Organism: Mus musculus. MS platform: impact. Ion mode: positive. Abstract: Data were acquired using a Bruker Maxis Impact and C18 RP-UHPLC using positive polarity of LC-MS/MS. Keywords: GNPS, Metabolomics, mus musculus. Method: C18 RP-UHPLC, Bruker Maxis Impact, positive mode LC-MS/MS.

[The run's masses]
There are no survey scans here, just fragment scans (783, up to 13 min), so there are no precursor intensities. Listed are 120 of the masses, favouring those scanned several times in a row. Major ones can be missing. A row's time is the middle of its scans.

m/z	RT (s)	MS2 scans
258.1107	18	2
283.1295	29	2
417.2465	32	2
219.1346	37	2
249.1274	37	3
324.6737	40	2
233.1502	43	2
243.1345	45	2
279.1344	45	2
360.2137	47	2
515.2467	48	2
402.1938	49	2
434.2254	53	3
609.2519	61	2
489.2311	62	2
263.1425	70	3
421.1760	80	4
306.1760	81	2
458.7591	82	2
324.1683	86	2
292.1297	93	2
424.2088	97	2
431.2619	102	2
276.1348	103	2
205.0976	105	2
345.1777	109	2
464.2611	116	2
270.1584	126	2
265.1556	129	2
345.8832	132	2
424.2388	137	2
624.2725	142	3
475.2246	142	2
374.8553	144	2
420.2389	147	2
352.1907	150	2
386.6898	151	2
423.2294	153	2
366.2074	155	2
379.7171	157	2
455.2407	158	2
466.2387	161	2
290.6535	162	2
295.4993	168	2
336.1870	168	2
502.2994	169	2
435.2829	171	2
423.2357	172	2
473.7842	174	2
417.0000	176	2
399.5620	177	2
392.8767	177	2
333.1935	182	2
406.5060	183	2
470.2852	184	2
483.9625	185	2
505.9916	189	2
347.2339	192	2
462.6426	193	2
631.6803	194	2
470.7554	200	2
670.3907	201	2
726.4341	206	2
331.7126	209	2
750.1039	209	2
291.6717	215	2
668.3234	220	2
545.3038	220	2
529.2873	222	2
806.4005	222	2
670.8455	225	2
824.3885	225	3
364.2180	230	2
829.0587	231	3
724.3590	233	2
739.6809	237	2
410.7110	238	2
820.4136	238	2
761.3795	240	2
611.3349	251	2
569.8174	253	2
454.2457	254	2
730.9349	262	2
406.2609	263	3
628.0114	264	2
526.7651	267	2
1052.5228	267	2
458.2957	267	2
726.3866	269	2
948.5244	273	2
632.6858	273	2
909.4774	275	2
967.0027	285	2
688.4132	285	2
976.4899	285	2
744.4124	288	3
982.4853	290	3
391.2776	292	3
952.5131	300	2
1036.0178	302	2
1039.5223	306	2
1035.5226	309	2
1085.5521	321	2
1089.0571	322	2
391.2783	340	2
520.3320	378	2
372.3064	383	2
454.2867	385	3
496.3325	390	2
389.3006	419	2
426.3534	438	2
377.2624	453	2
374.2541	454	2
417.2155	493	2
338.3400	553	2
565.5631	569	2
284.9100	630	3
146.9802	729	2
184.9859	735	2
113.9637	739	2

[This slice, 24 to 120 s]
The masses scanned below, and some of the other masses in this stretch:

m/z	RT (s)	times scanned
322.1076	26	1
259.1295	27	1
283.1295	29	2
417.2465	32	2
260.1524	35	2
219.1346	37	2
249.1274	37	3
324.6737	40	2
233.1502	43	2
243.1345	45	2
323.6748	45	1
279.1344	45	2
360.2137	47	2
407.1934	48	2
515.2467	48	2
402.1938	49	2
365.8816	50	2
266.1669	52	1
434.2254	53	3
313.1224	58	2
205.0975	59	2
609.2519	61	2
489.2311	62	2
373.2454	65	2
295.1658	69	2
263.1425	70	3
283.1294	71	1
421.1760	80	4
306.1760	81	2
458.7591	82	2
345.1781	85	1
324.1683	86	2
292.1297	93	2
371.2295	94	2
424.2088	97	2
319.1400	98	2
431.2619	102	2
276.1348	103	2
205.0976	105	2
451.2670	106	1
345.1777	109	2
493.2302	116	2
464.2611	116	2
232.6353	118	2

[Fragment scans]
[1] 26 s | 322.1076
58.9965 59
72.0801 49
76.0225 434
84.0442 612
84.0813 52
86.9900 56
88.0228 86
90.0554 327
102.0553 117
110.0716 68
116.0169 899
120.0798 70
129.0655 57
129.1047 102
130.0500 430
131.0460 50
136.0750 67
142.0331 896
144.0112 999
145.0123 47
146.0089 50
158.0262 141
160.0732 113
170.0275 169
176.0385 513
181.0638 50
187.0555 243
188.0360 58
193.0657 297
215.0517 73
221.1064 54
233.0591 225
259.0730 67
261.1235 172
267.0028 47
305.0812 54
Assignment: Tentatively COC(=O)CNC(=O)C(CS)NC(=O)CCC(N)C(=O)O or a related isomer (C11H19N3O6S, [M+H]+). (p = 0.56). Likely class: Carboxylic acids and derivatives.
Peak assignments:
  72.0801 C4H10N+
  76.0225 C2H6NS+
  84.0442 C4H6NO+
  84.0813 C5H10N+
  86.9900 C3H3OS+
  90.0554 C3H8NO2+
  102.0553 C4H8NO2+
  110.0716 C5H8N3+
  116.0169 C4H6NOS+
  129.0655 C5H9N2O2+
  130.0500 C5H8NO3+
  131.0460 C4H7N2O3+
  136.0750 C8H10NO+
  142.0331 C6H8NOS+
  144.0112 C5H6NO2S+
  146.0089 C4H4NO5+
  170.0275 C7H8NO2S+
  176.0385 C6H10NO3S+
  181.0638 C5H13N2O3S+
  233.0591 C8H13N2O4S+ (loss of C3H7NO2)
  305.0812 C11H17N2O6S+ (loss of NH3)

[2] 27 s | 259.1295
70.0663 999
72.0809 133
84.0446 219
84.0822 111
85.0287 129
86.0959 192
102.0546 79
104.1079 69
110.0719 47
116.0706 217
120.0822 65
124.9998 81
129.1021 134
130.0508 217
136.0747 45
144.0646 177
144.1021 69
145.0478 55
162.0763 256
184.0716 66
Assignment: C11H19N2O5+; most likely C11H18N2O5 as [M+H]+. No structure assigned. (p = 0.97). Likely class: Carboxylic acids and derivatives.
Peak assignments:
  72.0809 C4H10N+
  84.0446 C4H6NO+
  85.0287 C4H5O2+
  86.0959 C5H12N+
  102.0546 C4H8NO2+
  104.1079 C5H14NO+
  116.0706 C5H10NO2+
  129.1021 C6H13N2O+
  130.0508 C5H8NO3+
  144.1021 C7H14NO2+
  162.0763 C6H12NO4+ (loss of C5H7NO)

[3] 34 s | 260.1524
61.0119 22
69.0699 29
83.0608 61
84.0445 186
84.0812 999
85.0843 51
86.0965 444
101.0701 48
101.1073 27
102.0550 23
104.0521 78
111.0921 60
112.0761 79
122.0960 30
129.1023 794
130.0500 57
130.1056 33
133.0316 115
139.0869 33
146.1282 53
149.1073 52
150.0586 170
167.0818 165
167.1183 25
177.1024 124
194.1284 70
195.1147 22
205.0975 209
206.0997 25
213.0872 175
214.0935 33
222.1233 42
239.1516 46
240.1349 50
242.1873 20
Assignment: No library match. Formula: undetermined. By mass alone: 149.1073 C9H13N2+, 129.1023 C6H13N2O+, 112.0761 C6H10NO+, 111.0921 C6H11N2+, 86.0965 C5H12N+, 84.0812 C5H10N+, 84.0445 C4H6NO+, 83.0608 C4H7N2+.

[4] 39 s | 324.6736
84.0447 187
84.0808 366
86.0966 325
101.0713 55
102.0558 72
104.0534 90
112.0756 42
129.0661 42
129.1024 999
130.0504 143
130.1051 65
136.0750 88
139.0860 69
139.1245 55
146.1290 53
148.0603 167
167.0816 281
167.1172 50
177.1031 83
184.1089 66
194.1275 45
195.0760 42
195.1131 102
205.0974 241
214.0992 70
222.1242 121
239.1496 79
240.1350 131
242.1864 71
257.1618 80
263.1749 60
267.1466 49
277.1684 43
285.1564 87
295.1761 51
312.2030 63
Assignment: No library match. Formula: undetermined. By mass alone: 101.0713 C4H9N2O+, 86.0966 C5H12N+, 84.0808 C5H10N+, 84.0447 C4H6NO+.

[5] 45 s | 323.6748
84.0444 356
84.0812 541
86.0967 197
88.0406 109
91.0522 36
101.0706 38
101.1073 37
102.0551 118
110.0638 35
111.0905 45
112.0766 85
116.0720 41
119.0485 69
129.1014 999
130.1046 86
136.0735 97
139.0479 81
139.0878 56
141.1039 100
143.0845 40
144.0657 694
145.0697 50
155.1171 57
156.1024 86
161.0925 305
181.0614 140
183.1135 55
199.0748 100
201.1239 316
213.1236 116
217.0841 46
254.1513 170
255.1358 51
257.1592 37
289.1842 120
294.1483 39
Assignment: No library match. Formula: undetermined. By mass alone: 102.0551 C4H8NO2+, 86.0967 C5H12N+, 84.0812 C5H10N+, 84.0444 C4H6NO+.

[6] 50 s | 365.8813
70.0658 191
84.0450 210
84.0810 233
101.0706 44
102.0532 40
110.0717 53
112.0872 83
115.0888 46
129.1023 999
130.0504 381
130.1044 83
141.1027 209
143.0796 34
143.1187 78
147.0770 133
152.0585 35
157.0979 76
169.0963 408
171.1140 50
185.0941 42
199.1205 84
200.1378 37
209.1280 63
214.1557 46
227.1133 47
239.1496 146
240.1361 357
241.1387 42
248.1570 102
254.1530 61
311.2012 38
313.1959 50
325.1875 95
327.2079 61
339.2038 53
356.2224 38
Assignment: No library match. Formula: undetermined. By mass alone: 157.0979 C7H13N2O2+, 147.0770 C5H11N2O3+, 141.1027 C7H13N2O+, 130.0504 C5H8NO3+, 129.1023 C6H13N2O+, 112.0872 C5H10N3+, 110.0717 C5H8N3+, 84.0810 C5H10N+, 84.0450 C4H6NO+, 70.0658 C4H8N+.

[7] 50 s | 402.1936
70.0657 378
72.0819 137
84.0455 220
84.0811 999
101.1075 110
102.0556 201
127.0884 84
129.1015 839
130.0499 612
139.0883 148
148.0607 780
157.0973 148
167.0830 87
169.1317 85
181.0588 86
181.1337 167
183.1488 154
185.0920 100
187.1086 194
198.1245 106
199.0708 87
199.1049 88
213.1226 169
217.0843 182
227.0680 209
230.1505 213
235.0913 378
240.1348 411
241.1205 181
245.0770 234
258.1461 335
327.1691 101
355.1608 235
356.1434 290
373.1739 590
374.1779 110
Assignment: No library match. Formula: undetermined. By mass alone: 157.0973 C7H13N2O2+, 148.0607 C5H10NO4+, 130.0499 C5H8NO3+, 102.0556 C4H8NO2+, 101.1075 C5H13N2+, 84.0811 C5H10N+, 70.0657 C4H8N+.

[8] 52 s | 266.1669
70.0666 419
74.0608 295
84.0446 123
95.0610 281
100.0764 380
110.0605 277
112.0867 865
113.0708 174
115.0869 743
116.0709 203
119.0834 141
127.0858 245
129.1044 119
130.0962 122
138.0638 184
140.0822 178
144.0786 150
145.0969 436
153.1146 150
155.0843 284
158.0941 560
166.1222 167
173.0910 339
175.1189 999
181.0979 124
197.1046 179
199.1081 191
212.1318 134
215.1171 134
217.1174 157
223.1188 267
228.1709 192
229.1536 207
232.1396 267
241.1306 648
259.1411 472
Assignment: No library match. Formula: undetermined. By mass alone: 112.0867 C5H10N3+, 95.0610 C5H7N2+.

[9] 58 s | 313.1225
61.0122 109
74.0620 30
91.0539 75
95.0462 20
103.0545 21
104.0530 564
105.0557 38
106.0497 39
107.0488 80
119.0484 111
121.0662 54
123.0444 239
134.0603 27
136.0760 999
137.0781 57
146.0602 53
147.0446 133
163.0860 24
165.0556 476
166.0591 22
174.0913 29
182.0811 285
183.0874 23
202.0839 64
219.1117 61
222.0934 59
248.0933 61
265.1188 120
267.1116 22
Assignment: [M+H]+ of C14H20N2O4S; probably Methionyl-tyrosine, CSCCC(N)C(=O)NC(Cc1ccc(O)cc1)C(=O)O or a near isomer. (p = 0.76). Likely class: Carboxylic acids and derivatives.
Peak assignments:
  91.0539 C7H7+
  104.0530 C4H10NS+
  107.0488 C7H7O+
  119.0484 C8H7O+
  123.0444 C7H7O2+
  136.0760 C8H10NO+
  146.0602 C9H8NO+
  147.0446 C9H7O2+
  165.0556 C9H9O3+
  182.0811 C9H12NO3+
  265.1188 C13H17N2O4+ (loss of CH4S)

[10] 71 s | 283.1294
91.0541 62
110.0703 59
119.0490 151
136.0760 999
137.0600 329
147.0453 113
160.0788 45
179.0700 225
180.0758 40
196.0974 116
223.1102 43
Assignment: C13H19N2O5+; most likely C13H18N2O5 as [M+H]+. No structure assigned. (p = 0.80). Likely class: Carboxylic acids and derivatives.
Peak assignments:
  91.0541 C7H7+
  119.0490 C8H7O+
  136.0760 C8H10NO+
  137.0600 C8H9O2+
  179.0700 C10H11O3+
  196.0974 C10H14NO3+ (loss of C3H5NO2)

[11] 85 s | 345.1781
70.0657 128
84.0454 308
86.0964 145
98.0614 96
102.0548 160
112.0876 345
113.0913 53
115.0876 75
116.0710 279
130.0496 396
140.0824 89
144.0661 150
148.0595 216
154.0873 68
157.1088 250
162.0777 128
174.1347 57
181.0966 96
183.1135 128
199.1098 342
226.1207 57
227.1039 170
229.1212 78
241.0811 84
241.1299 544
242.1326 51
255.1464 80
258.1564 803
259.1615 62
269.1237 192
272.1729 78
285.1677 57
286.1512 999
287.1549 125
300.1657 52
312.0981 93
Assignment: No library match. Formula: undetermined. By mass alone: 174.1347 C6H16N5O+, 162.0777 C7H8N5+, 157.1088 C6H13N4O+, 144.0661 C6H10NO3+, 140.0824 C6H10N3O+, 130.0496 C5H8NO3+, 116.0710 C5H10NO2+, 102.0548 C4H8NO2+, 86.0964 C5H12N+, 70.0657 C4H8N+.

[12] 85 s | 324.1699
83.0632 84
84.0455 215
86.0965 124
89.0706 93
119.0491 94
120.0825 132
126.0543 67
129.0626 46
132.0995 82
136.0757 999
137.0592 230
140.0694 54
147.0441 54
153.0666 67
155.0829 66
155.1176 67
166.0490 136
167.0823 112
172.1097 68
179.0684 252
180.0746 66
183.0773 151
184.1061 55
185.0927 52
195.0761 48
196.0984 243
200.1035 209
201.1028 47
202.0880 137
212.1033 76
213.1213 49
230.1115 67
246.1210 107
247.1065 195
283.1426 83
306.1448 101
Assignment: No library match. Formula: undetermined. By mass alone: 167.0823 C8H11N2O2+, 153.0666 C7H9N2O2+, 136.0757 C8H10NO+, 89.0706 C3H9N2O+, 86.0965 C5H12N+.

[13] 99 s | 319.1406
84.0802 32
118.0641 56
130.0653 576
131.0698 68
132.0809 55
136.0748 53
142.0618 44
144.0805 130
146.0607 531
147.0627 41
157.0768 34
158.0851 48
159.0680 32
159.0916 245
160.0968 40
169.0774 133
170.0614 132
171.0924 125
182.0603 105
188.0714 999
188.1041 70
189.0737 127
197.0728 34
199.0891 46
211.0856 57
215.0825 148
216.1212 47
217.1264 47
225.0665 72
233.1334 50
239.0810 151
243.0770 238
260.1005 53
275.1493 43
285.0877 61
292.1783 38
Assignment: [M+H]+ of C15H18N4O4; probably Asn-Trp, NC(=O)CC(N)C(=O)NC(Cc1c[nH]c2ccccc12)C(=O)O or a near isomer. (p = 0.73). Likely class: Carboxylic acids and derivatives.
Peak assignments:
  130.0653 C9H8N+
  132.0809 C9H10N+
  142.0618 C5H8N3O2+
  144.0805 C10H10N+
  146.0607 C9H8NO+
  159.0916 C10H11N2+
  171.0924 C11H11N2+
  182.0603 C12H8NO+
  188.0714 C11H10NO2+
  188.1041 C7H14N3O3+
  215.0825 C12H11N2O2+
  225.0665 C13H9N2O2+
  239.0810 C14H11N2O2+
  243.0770 C13H11N2O3+ (loss of C2H8N2O)

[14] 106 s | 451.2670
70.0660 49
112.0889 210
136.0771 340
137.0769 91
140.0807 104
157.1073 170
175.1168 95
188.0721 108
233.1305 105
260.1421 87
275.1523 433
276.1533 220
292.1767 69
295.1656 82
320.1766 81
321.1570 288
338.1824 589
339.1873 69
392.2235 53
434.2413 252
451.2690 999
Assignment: Tentatively Arg-Tyr-Ile, CCC(C)C(NC(=O)C(Cc1ccc(O)cc1)NC(=O)C(N)CCCN=C(N)N)C(=O)O or a related isomer (C21H34N6O5, [M+H]+). (p = 0.52). Likely class: Polypeptides.
Possible structures for C21H34N6O5 [M+H]+ (probability):
  Arg-Tyr-Ile, CCC(C)C(NC(=O)C(Cc1ccc(O)cc1)NC(=O)C(N)CCCN=C(N)N)C(=O)O: 5%
  Arg-Tyr-Leu, CC(C)CC(NC(=O)C(Cc1ccc(O)cc1)NC(=O)C(N)CCCN=C(N)N)C(=O)O: 5%
  something else: 90%
Peak assignments:
  70.0660 C4H8N+
  275.1523 C16H21NO3+•
  292.1767 C14H22N5O2+
  295.1656 C15H23N2O4+
  320.1766 C20H22N3O+
  321.1570 C15H21N4O4+
  338.1824 C15H24N5O4+
  434.2413 C21H32N5O5+ (loss of NH3)
  451.2690 C21H35N6O5+ precursor

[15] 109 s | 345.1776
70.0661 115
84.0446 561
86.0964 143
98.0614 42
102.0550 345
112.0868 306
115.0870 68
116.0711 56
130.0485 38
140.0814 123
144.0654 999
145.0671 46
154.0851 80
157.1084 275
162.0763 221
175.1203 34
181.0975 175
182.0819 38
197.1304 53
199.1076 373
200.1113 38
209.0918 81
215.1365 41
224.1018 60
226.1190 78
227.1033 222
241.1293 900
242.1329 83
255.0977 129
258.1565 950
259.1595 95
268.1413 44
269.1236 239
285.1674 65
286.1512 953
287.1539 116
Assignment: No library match. Formula: undetermined. By mass alone: 162.0763 C6H12NO4+, 157.1084 C6H13N4O+, 144.0654 C6H10NO3+, 116.0711 C5H10NO2+, 115.0870 C5H11N2O+, 112.0868 C5H10N3+, 102.0550 C4H8NO2+, 86.0964 C5H12N+, 84.0446 C4H6NO+.

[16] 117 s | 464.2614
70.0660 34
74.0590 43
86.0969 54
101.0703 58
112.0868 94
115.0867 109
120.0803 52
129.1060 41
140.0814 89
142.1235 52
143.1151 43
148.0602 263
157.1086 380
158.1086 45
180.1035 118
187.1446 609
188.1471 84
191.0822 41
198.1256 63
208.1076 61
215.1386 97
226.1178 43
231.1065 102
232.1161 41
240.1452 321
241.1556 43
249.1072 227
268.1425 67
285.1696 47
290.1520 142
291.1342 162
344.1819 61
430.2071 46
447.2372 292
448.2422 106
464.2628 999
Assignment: Tentative composition C21H34N7O5+. A better scan would help confirm this. (p = 0.72).
Peak assignments:
  70.0660 C4H8N+
  86.0969 C5H12N+
  101.0703 C4H9N2O+
  112.0868 C5H10N3+
  115.0867 C5H11N2O+
  140.0814 C6H10N3O+
  142.1235 C8H16NO+
  148.0602 C5H10NO4+
  157.1086 C6H13N4O+
  187.1446 C9H19N2O2+
  191.0822 C10H11N2O2+
  208.1076 C10H14N3O2+
  215.1386 C10H19N2O3+
  240.1452 C10H18N5O2+
  241.1556 C12H21N2O3+
  268.1425 C13H20N2O4+•
  285.1696 C15H25O5+
  291.1342 C15H19N2O4+
  344.1819 C13H24N6O5+•
  447.2372 C21H31N6O5+ (loss of NH3)
  464.2628 C21H34N7O5+ precursor

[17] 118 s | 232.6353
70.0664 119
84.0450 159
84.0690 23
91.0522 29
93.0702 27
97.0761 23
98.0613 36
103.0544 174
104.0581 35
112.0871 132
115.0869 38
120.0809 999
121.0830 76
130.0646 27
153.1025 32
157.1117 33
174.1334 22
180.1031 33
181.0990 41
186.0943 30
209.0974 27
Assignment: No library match. Formula: undetermined.

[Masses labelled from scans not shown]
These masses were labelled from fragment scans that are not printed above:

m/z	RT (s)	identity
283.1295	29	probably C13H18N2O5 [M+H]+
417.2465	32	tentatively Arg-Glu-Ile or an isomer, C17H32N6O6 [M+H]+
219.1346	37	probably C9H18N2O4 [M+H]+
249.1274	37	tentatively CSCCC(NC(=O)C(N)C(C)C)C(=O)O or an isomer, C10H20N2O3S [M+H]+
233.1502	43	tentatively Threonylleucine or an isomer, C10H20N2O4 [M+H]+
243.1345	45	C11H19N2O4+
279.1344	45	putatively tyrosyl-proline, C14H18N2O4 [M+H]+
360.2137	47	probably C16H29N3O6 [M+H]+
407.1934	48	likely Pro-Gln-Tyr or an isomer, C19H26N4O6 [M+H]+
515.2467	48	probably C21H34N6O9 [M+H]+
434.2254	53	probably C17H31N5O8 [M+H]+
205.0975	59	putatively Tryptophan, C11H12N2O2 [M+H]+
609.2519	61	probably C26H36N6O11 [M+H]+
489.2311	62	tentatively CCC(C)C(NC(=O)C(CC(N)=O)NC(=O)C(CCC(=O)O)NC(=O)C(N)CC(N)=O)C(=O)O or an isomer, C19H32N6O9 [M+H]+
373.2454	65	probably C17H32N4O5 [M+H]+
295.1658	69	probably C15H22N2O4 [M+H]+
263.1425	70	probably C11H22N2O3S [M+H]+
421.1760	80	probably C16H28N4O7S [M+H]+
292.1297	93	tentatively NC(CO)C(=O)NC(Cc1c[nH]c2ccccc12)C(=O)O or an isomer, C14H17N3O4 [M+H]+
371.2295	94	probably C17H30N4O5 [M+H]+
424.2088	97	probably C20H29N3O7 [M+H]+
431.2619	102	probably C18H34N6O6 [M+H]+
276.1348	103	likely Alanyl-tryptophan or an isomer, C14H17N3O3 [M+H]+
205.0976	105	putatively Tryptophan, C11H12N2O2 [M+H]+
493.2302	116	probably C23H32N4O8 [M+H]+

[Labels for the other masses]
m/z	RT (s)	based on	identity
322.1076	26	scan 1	tentatively COC(=O)CNC(=O)C(CS)NC(=O)CCC(N)C(=O)O or an isomer, C11H19N3O6S [M+H]+
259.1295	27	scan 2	probably C11H18N2O5 [M+H]+
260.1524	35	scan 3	unknown
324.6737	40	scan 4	unknown
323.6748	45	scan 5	unknown
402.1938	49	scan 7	unknown
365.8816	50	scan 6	unknown
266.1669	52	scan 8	unknown
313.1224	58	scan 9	likely Methionyl-tyrosine or an isomer, C14H20N2O4S [M+H]+
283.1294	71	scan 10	probably C13H18N2O5 [M+H]+
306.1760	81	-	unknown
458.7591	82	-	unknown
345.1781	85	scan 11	unknown
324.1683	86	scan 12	unknown
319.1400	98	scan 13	likely Asn-Trp or an isomer, C15H18N4O4 [M+H]+
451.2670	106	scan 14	tentatively Arg-Tyr-Ile or an isomer, C21H34N6O5 [M+H]+
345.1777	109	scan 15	unknown
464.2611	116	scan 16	tentatively C21H34N7O5+
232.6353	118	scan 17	unknown